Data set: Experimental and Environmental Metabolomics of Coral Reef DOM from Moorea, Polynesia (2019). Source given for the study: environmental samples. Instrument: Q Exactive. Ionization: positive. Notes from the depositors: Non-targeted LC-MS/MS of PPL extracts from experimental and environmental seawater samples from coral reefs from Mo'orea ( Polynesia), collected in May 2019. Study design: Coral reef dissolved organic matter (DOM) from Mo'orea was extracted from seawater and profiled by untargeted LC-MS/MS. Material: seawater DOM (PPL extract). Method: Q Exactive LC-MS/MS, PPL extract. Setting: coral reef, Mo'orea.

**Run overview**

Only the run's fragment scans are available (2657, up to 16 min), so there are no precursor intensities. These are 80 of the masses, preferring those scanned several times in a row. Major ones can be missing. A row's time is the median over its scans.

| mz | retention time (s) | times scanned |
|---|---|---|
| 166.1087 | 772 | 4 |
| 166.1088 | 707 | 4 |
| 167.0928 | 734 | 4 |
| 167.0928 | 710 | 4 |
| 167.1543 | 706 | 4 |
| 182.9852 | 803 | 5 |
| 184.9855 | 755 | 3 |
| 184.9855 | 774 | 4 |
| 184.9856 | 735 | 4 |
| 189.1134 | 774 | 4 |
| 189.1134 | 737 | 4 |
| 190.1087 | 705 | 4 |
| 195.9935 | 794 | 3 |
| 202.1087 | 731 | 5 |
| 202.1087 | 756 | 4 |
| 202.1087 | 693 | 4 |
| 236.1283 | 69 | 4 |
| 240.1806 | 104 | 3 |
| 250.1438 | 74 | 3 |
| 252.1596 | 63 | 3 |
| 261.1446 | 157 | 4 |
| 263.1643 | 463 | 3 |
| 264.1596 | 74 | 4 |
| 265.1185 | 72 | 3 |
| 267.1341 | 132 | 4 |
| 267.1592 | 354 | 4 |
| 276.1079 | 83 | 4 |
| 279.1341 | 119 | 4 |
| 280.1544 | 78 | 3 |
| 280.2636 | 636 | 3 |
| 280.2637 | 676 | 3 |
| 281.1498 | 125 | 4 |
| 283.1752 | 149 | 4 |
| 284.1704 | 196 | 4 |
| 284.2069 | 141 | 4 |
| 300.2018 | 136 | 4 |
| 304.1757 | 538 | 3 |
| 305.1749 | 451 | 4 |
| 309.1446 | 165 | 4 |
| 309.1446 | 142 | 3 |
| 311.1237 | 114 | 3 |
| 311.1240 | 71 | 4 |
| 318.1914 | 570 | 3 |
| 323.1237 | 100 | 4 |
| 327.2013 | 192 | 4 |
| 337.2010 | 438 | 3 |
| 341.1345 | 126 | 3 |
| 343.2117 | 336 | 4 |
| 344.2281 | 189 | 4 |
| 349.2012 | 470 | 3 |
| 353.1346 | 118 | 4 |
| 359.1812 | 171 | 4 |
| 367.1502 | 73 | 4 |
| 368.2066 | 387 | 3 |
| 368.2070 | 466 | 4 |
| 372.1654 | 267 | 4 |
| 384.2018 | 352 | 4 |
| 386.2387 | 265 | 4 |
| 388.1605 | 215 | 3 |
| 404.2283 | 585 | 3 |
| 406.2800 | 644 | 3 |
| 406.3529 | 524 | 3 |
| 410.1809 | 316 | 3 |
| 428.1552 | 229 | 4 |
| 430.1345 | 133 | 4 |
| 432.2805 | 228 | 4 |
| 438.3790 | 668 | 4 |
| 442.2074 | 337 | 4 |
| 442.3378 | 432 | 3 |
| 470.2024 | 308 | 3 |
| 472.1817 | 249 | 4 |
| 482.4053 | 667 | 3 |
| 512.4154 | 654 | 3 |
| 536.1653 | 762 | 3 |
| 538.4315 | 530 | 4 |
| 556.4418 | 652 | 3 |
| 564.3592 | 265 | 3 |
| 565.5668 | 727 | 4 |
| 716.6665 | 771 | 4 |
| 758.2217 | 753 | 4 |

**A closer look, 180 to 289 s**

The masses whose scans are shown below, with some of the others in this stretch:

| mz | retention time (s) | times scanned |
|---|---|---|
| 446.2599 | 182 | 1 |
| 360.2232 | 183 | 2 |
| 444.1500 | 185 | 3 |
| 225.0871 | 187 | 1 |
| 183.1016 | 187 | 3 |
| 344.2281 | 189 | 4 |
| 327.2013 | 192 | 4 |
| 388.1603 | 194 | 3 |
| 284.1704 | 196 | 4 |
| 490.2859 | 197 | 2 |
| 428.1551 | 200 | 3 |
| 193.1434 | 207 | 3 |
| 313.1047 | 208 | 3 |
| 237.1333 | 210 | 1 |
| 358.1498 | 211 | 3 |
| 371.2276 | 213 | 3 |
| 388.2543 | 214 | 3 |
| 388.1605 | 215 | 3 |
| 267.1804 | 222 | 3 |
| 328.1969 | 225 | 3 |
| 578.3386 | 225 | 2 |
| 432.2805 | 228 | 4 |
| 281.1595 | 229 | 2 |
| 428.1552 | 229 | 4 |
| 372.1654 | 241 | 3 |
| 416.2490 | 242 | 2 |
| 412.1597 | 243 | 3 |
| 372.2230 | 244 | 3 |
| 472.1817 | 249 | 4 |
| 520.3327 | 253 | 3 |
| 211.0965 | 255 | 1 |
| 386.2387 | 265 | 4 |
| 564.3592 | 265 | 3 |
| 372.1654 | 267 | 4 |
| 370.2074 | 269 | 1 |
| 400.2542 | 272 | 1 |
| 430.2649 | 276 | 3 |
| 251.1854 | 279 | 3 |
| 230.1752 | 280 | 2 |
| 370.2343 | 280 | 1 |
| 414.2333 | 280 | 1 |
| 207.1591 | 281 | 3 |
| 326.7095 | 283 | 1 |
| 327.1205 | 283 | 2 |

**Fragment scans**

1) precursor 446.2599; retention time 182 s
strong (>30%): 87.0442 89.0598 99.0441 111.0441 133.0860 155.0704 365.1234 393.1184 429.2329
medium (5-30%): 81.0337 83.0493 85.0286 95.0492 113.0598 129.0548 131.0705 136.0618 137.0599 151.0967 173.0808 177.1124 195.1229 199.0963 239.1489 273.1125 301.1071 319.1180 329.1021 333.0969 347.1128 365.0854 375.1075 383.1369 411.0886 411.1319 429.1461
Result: C18H40NO11+; most likely C18H36O11 as [M+NH4]+. No structure assigned. Confidence 0.97.
Peak assignments: 81.0337: C5H5O+; 83.0493: C5H7O+; 85.0286: C4H5O2+; 87.0442: C4H7O2+; 89.0598: C4H9O2+; 95.0492: C6H7O+; 99.0441: C5H7O2+; 111.0441: C6H7O2+; 113.0598: C6H9O2+; 129.0548: C6H9O3+; 131.0705: C6H11O3+; 133.0860: C6H13O3+; 137.0599: C8H9O2+; 151.0967: C6H15O4+; 155.0704: C8H11O3+; 173.0808: C8H13O4+; 177.1124: C8H17O4+; 195.1229: C8H19O5+; 199.0963: C10H15O4+; 239.1489: C10H23O6+; 429.2329: C18H37O11+

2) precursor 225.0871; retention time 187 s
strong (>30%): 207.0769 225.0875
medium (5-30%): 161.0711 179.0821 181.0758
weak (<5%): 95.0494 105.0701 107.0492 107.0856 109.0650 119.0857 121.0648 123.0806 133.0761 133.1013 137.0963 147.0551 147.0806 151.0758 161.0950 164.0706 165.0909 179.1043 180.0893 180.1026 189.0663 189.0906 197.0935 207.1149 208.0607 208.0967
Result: C10H13N2O4+; most likely C10H12N2O4 as [M+H]+. No structure assigned. Confidence 0.93.
Peak assignments: 95.0494: C6H7O+; 105.0701: C8H9+; 107.0492: C7H7O+; 107.0856: C8H11+; 109.0650: C7H9O+; 119.0857: C9H11+; 121.0648: C8H9O+; 123.0806: C8H11O+; 133.0761: C8H9N2+; 137.0963: C9H13O+; 147.0551: C8H7N2O+; 151.0758: C9H11O2+; 161.0711: C9H9N2O+; 164.0706: C9H10NO2+; 179.0821: C9H11N2O2+; 189.0663: C10H9N2O2+; 207.0769: C10H11N2O3+; 208.0607: C10H10NO4+; 225.0875: C10H13N2O4+ precursor

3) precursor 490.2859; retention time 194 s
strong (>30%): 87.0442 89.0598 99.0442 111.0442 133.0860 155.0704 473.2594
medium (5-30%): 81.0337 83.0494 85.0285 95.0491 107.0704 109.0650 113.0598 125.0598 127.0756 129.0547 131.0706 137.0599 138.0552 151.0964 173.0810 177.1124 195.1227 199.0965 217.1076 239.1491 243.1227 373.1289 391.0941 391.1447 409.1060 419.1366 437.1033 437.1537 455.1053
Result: C20H44NO12+; most likely C20H40O12 as [M+NH4]+. No structure assigned. Confidence 0.97.
Peak assignments: 81.0337: C5H5O+; 83.0494: C5H7O+; 85.0285: C4H5O2+; 87.0442: C4H7O2+; 89.0598: C4H9O2+; 95.0491: C6H7O+; 99.0442: C5H7O2+; 107.0704: C4H11O3+; 109.0650: C7H9O+; 111.0442: C6H7O2+; 113.0598: C6H9O2+; 125.0598: C7H9O2+; 127.0756: C7H11O2+; 129.0547: C6H9O3+; 131.0706: C6H11O3+; 133.0860: C6H13O3+; 137.0599: C8H9O2+; 151.0964: C6H15O4+; 155.0704: C8H11O3+; 173.0810: C8H13O4+; 177.1124: C8H17O4+; 195.1227: C8H19O5+; 199.0965: C10H15O4+; 217.1076: C10H17O5+; 239.1491: C10H23O6+; 243.1227: C12H19O5+; 473.2594: C20H41O12+

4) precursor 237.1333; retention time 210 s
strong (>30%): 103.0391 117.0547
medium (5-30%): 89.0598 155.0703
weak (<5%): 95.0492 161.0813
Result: C10H21O6+; most likely C10H20O6 as [M+H]+. No structure assigned. Confidence 0.97.
Peak assignments: 89.0598: C4H9O2+; 95.0492: C6H7O+; 103.0391: C4H7O3+; 117.0547: C5H9O3+; 155.0703: C8H11O3+; 161.0813: C7H13O4+

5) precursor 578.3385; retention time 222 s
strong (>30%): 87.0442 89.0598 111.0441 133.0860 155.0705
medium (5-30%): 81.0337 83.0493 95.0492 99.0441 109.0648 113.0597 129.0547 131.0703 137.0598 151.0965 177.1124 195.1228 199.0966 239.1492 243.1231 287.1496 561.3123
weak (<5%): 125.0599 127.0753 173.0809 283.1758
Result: C24H52NO14+; most likely C24H48O14 as [M+NH4]+. No structure assigned. Confidence 0.96.
Peak assignments: 81.0337: C5H5O+; 83.0493: C5H7O+; 87.0442: C4H7O2+; 89.0598: C4H9O2+; 95.0492: C6H7O+; 99.0441: C5H7O2+; 109.0648: C7H9O+; 111.0441: C6H7O2+; 113.0597: C6H9O2+; 125.0599: C7H9O2+; 127.0753: C7H11O2+; 129.0547: C6H9O3+; 131.0703: C6H11O3+; 133.0860: C6H13O3+; 137.0598: C8H9O2+; 151.0965: C6H15O4+; 155.0705: C8H11O3+; 173.0809: C8H13O4+; 177.1124: C8H17O4+; 195.1228: C8H19O5+; 199.0966: C10H15O4+; 239.1492: C10H23O6+; 243.1231: C12H19O5+; 283.1758: C12H27O7+; 287.1496: C14H23O6+; 561.3123: C24H49O14+

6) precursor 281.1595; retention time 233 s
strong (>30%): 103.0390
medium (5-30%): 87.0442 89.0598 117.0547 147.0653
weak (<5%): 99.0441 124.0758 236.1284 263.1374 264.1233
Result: C12H25O7+; most likely C12H24O7 as [M+H]+. No structure assigned. Confidence 0.97.
Peak assignments: 87.0442: C4H7O2+; 89.0598: C4H9O2+; 99.0441: C5H7O2+; 103.0390: C4H7O3+; 117.0547: C5H9O3+; 147.0653: C6H11O4+

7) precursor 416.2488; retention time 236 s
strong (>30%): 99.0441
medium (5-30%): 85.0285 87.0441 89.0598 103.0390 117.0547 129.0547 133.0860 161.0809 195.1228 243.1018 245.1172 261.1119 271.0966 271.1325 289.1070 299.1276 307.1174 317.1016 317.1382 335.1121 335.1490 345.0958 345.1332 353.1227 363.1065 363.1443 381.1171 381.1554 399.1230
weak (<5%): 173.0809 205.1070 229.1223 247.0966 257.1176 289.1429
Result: C17H38NO10+; most likely C17H34O10 as [M+NH4]+. No structure assigned. Confidence 0.92.
Peak assignments: 85.0285: C4H5O2+; 87.0441: C4H7O2+; 89.0598: C4H9O2+; 99.0441: C5H7O2+; 103.0390: C4H7O3+; 117.0547: C5H9O3+; 129.0547: C6H9O3+; 133.0860: C6H13O3+; 161.0809: C7H13O4+; 173.0809: C8H13O4+; 195.1228: C8H19O5+; 205.1070: C9H17O5+

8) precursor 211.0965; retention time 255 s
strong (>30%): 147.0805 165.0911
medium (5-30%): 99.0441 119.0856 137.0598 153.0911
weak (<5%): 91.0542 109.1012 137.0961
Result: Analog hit: Hydroxyphenyllactic acid | O=C(O)C(O)Cc1ccc(O)cc1 | [M+H]+ | delta +28.0313 | +C2H4. Ion C11H15O4+, neutral C11H14O4. The formula is firmer than the structure.
Peak assignments: 91.0542: C7H7+; 109.1012: C8H13+; 119.0856: C9H11+; 137.0598: C8H9O2+; 137.0961: C9H13O+; 147.0805: C10H11O+; 165.0911: C10H13O2+

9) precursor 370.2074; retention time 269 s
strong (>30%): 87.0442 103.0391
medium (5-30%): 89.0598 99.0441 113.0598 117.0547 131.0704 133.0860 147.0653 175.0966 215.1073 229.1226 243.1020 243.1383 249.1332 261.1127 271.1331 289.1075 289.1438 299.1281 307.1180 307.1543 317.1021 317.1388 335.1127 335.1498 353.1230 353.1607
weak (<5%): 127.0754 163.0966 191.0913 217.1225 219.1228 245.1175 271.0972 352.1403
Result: C15H32NO9+; most likely C15H28O9 as [M+NH4]+. No structure assigned. Confidence 0.95.
Peak assignments: 87.0442: C4H7O2+; 89.0598: C4H9O2+; 99.0441: C5H7O2+; 103.0391: C4H7O3+; 113.0598: C6H9O2+; 117.0547: C5H9O3+; 127.0754: C7H11O2+; 131.0704: C6H11O3+; 133.0860: C6H13O3+; 147.0653: C6H11O4+; 163.0966: C7H15O4+; 175.0966: C8H15O4+; 191.0913: C8H15O5+; 219.1228: C10H19O5+; 249.1332: C11H21O6+

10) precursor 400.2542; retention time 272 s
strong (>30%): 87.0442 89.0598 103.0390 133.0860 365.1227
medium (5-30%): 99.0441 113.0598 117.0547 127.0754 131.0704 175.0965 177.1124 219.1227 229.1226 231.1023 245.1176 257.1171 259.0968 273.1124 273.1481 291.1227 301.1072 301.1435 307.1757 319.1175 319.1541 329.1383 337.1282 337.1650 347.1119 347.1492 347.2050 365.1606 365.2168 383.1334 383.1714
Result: C17H38NO9+; most likely C17H34O9 as [M+NH4]+. No structure assigned. Confidence 0.97.
Peak assignments: 87.0442: C4H7O2+; 89.0598: C4H9O2+; 99.0441: C5H7O2+; 103.0390: C4H7O3+; 113.0598: C6H9O2+; 117.0547: C5H9O3+; 127.0754: C7H11O2+; 131.0704: C6H11O3+; 133.0860: C6H13O3+; 175.0965: C8H15O4+; 177.1124: C8H17O4+; 219.1227: C10H19O5+; 307.1757: C14H27O7+; 365.2168: C17H33O8+

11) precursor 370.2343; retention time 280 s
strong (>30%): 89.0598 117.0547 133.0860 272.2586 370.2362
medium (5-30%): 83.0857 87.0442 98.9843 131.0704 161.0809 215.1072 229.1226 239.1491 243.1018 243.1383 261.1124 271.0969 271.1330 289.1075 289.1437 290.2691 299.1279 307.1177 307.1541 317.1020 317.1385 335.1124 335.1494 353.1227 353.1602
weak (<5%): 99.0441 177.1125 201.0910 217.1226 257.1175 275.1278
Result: Precursor loses H3PO4 to 272.2586. Small ions: 161.0809 C7H13O4+, 133.0860 C6H13O3+, 131.0704 C6H11O3+, 117.0547 C5H9O3+, 89.0598 C4H9O2+, 87.0442 C4H7O2+, 83.0857 C6H11+.

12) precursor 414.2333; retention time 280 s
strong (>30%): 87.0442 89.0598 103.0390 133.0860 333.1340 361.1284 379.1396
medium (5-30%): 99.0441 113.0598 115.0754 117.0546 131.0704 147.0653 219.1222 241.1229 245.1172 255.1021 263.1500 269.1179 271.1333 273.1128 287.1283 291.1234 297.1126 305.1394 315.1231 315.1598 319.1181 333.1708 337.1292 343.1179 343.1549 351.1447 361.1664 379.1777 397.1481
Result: C17H36NO10+; most likely C17H32O10 as [M+NH4]+. No structure assigned. Confidence 0.90.
Peak assignments: 87.0442: C4H7O2+; 89.0598: C4H9O2+; 99.0441: C5H7O2+; 103.0390: C4H7O3+; 113.0598: C6H9O2+; 115.0754: C6H11O2+; 117.0546: C5H9O3+; 131.0704: C6H11O3+; 133.0860: C6H13O3+; 147.0653: C6H11O4+; 219.1222: C10H19O5+; 263.1500: C12H23O6+

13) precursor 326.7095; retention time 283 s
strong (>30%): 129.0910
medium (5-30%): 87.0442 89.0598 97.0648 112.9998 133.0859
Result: Small ions: 97.0648 C6H9O+, 89.0598 C4H9O2+, 87.0442 C4H7O2+.

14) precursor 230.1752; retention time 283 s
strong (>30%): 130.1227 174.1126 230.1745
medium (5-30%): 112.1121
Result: [M+H]+ of C12H23NO3, probably Icaridin, CCC(C)OC(=O)N1CCCCC1CCO. Confidence 0.81. Class: Piperidines.
Structure candidates for C12H23NO3 [M+H]+, most likely first: Icaridin, CCC(C)OC(=O)N1CCCCC1CCO 0.81; other 0.19
Peak assignments: 112.1121: C7H14N+; 130.1227: C7H16NO+; 174.1126: C8H16NO3+; 230.1745: C12H24NO3+ precursor

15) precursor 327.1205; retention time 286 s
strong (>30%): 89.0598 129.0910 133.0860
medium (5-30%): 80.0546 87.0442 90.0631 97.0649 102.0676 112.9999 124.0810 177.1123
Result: Small ions: 133.0860 C6H13O3+, 129.0910 C7H13O2+, 97.0649 C6H9O+, 89.0598 C4H9O2+, 87.0442 C4H7O2+. Candidate ion formulas, none certain: C12H24O8P+ 0.39; C17H20NaO5+ 0.16.

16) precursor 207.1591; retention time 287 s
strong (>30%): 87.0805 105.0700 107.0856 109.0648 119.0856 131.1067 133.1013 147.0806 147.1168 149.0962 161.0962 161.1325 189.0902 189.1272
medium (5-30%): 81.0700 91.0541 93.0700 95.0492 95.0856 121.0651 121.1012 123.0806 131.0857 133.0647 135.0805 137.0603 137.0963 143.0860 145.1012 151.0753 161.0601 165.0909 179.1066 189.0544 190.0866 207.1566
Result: Best ion formula, uncertain: C10H23O4+.

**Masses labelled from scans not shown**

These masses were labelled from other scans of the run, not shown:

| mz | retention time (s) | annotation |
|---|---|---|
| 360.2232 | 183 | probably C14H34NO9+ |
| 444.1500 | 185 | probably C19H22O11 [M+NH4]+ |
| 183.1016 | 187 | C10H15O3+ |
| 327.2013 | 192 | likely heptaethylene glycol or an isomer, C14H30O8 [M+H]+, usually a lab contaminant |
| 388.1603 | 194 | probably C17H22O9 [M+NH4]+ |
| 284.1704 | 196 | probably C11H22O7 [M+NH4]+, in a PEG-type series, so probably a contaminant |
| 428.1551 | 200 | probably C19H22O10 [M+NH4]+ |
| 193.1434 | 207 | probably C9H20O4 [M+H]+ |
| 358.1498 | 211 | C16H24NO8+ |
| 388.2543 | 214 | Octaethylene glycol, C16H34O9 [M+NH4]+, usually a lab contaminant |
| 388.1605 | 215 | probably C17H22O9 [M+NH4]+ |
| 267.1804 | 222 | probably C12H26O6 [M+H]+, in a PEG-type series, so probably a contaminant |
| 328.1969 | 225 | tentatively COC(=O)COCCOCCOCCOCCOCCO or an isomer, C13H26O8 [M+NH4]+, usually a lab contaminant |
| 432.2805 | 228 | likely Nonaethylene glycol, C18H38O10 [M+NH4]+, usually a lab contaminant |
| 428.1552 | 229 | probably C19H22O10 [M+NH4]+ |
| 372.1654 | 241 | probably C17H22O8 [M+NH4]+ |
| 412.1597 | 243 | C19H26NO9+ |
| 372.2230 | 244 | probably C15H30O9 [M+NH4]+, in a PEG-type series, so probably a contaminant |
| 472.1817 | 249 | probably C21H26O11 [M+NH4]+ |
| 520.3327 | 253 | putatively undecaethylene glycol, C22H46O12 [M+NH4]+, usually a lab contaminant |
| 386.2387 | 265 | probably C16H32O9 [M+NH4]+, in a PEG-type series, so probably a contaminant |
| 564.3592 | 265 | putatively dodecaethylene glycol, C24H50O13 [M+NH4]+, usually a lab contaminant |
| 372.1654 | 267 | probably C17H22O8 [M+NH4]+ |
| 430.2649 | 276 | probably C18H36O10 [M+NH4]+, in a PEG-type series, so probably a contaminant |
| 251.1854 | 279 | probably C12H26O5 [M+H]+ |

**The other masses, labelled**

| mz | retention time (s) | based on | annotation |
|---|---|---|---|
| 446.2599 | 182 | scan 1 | probably C18H36O11 [M+NH4]+ |
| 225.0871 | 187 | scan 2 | probably C10H12N2O4 [M+H]+ |
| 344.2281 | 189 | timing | probably [M+NH4]+ of the molecule that gives 327.2013 (likely heptaethylene glycol or an isomer), usually a lab contaminant |
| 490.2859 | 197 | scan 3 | probably C20H40O12 [M+NH4]+ |
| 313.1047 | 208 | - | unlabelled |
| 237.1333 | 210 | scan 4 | probably C10H20O6 [M+H]+ |
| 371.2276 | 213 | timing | probably [M+H]+ of the molecule that gives 388.2543 (Octaethylene glycol), usually a lab contaminant |
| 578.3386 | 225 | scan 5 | probably C24H48O14 [M+NH4]+ |
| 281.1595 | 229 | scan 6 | probably C12H24O7 [M+H]+ |
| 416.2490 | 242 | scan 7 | probably C17H34O10 [M+NH4]+, in a PEG-type series, so probably a contaminant |
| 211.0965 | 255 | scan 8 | probably C11H14O4 [M+H]+ |
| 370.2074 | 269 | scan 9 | probably C15H28O9 [M+NH4]+ |
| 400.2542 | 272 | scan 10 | probably C17H34O9 [M+NH4]+ |
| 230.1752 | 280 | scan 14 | likely Icaridin, C12H23NO3 [M+H]+ |
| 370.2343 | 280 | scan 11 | unlabelled |
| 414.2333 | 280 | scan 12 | probably C17H32O10 [M+NH4]+ |
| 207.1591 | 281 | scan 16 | tentatively C10H23O4+ |
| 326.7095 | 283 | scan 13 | unlabelled |
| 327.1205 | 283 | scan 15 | unlabelled |

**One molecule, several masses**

- At 192 s, 2 masses probably come from one molecule, likely heptaethylene glycol or an isomer (C14H30O8), usually a lab contaminant: 327.2013 [M+H]+ and 344.2281 [M+NH4]+.
- At 214 s, 2 masses probably come from one molecule, Octaethylene glycol (C16H34O9), usually a lab contaminant: 388.2543 [M+NH4]+ and 371.2276 [M+H]+.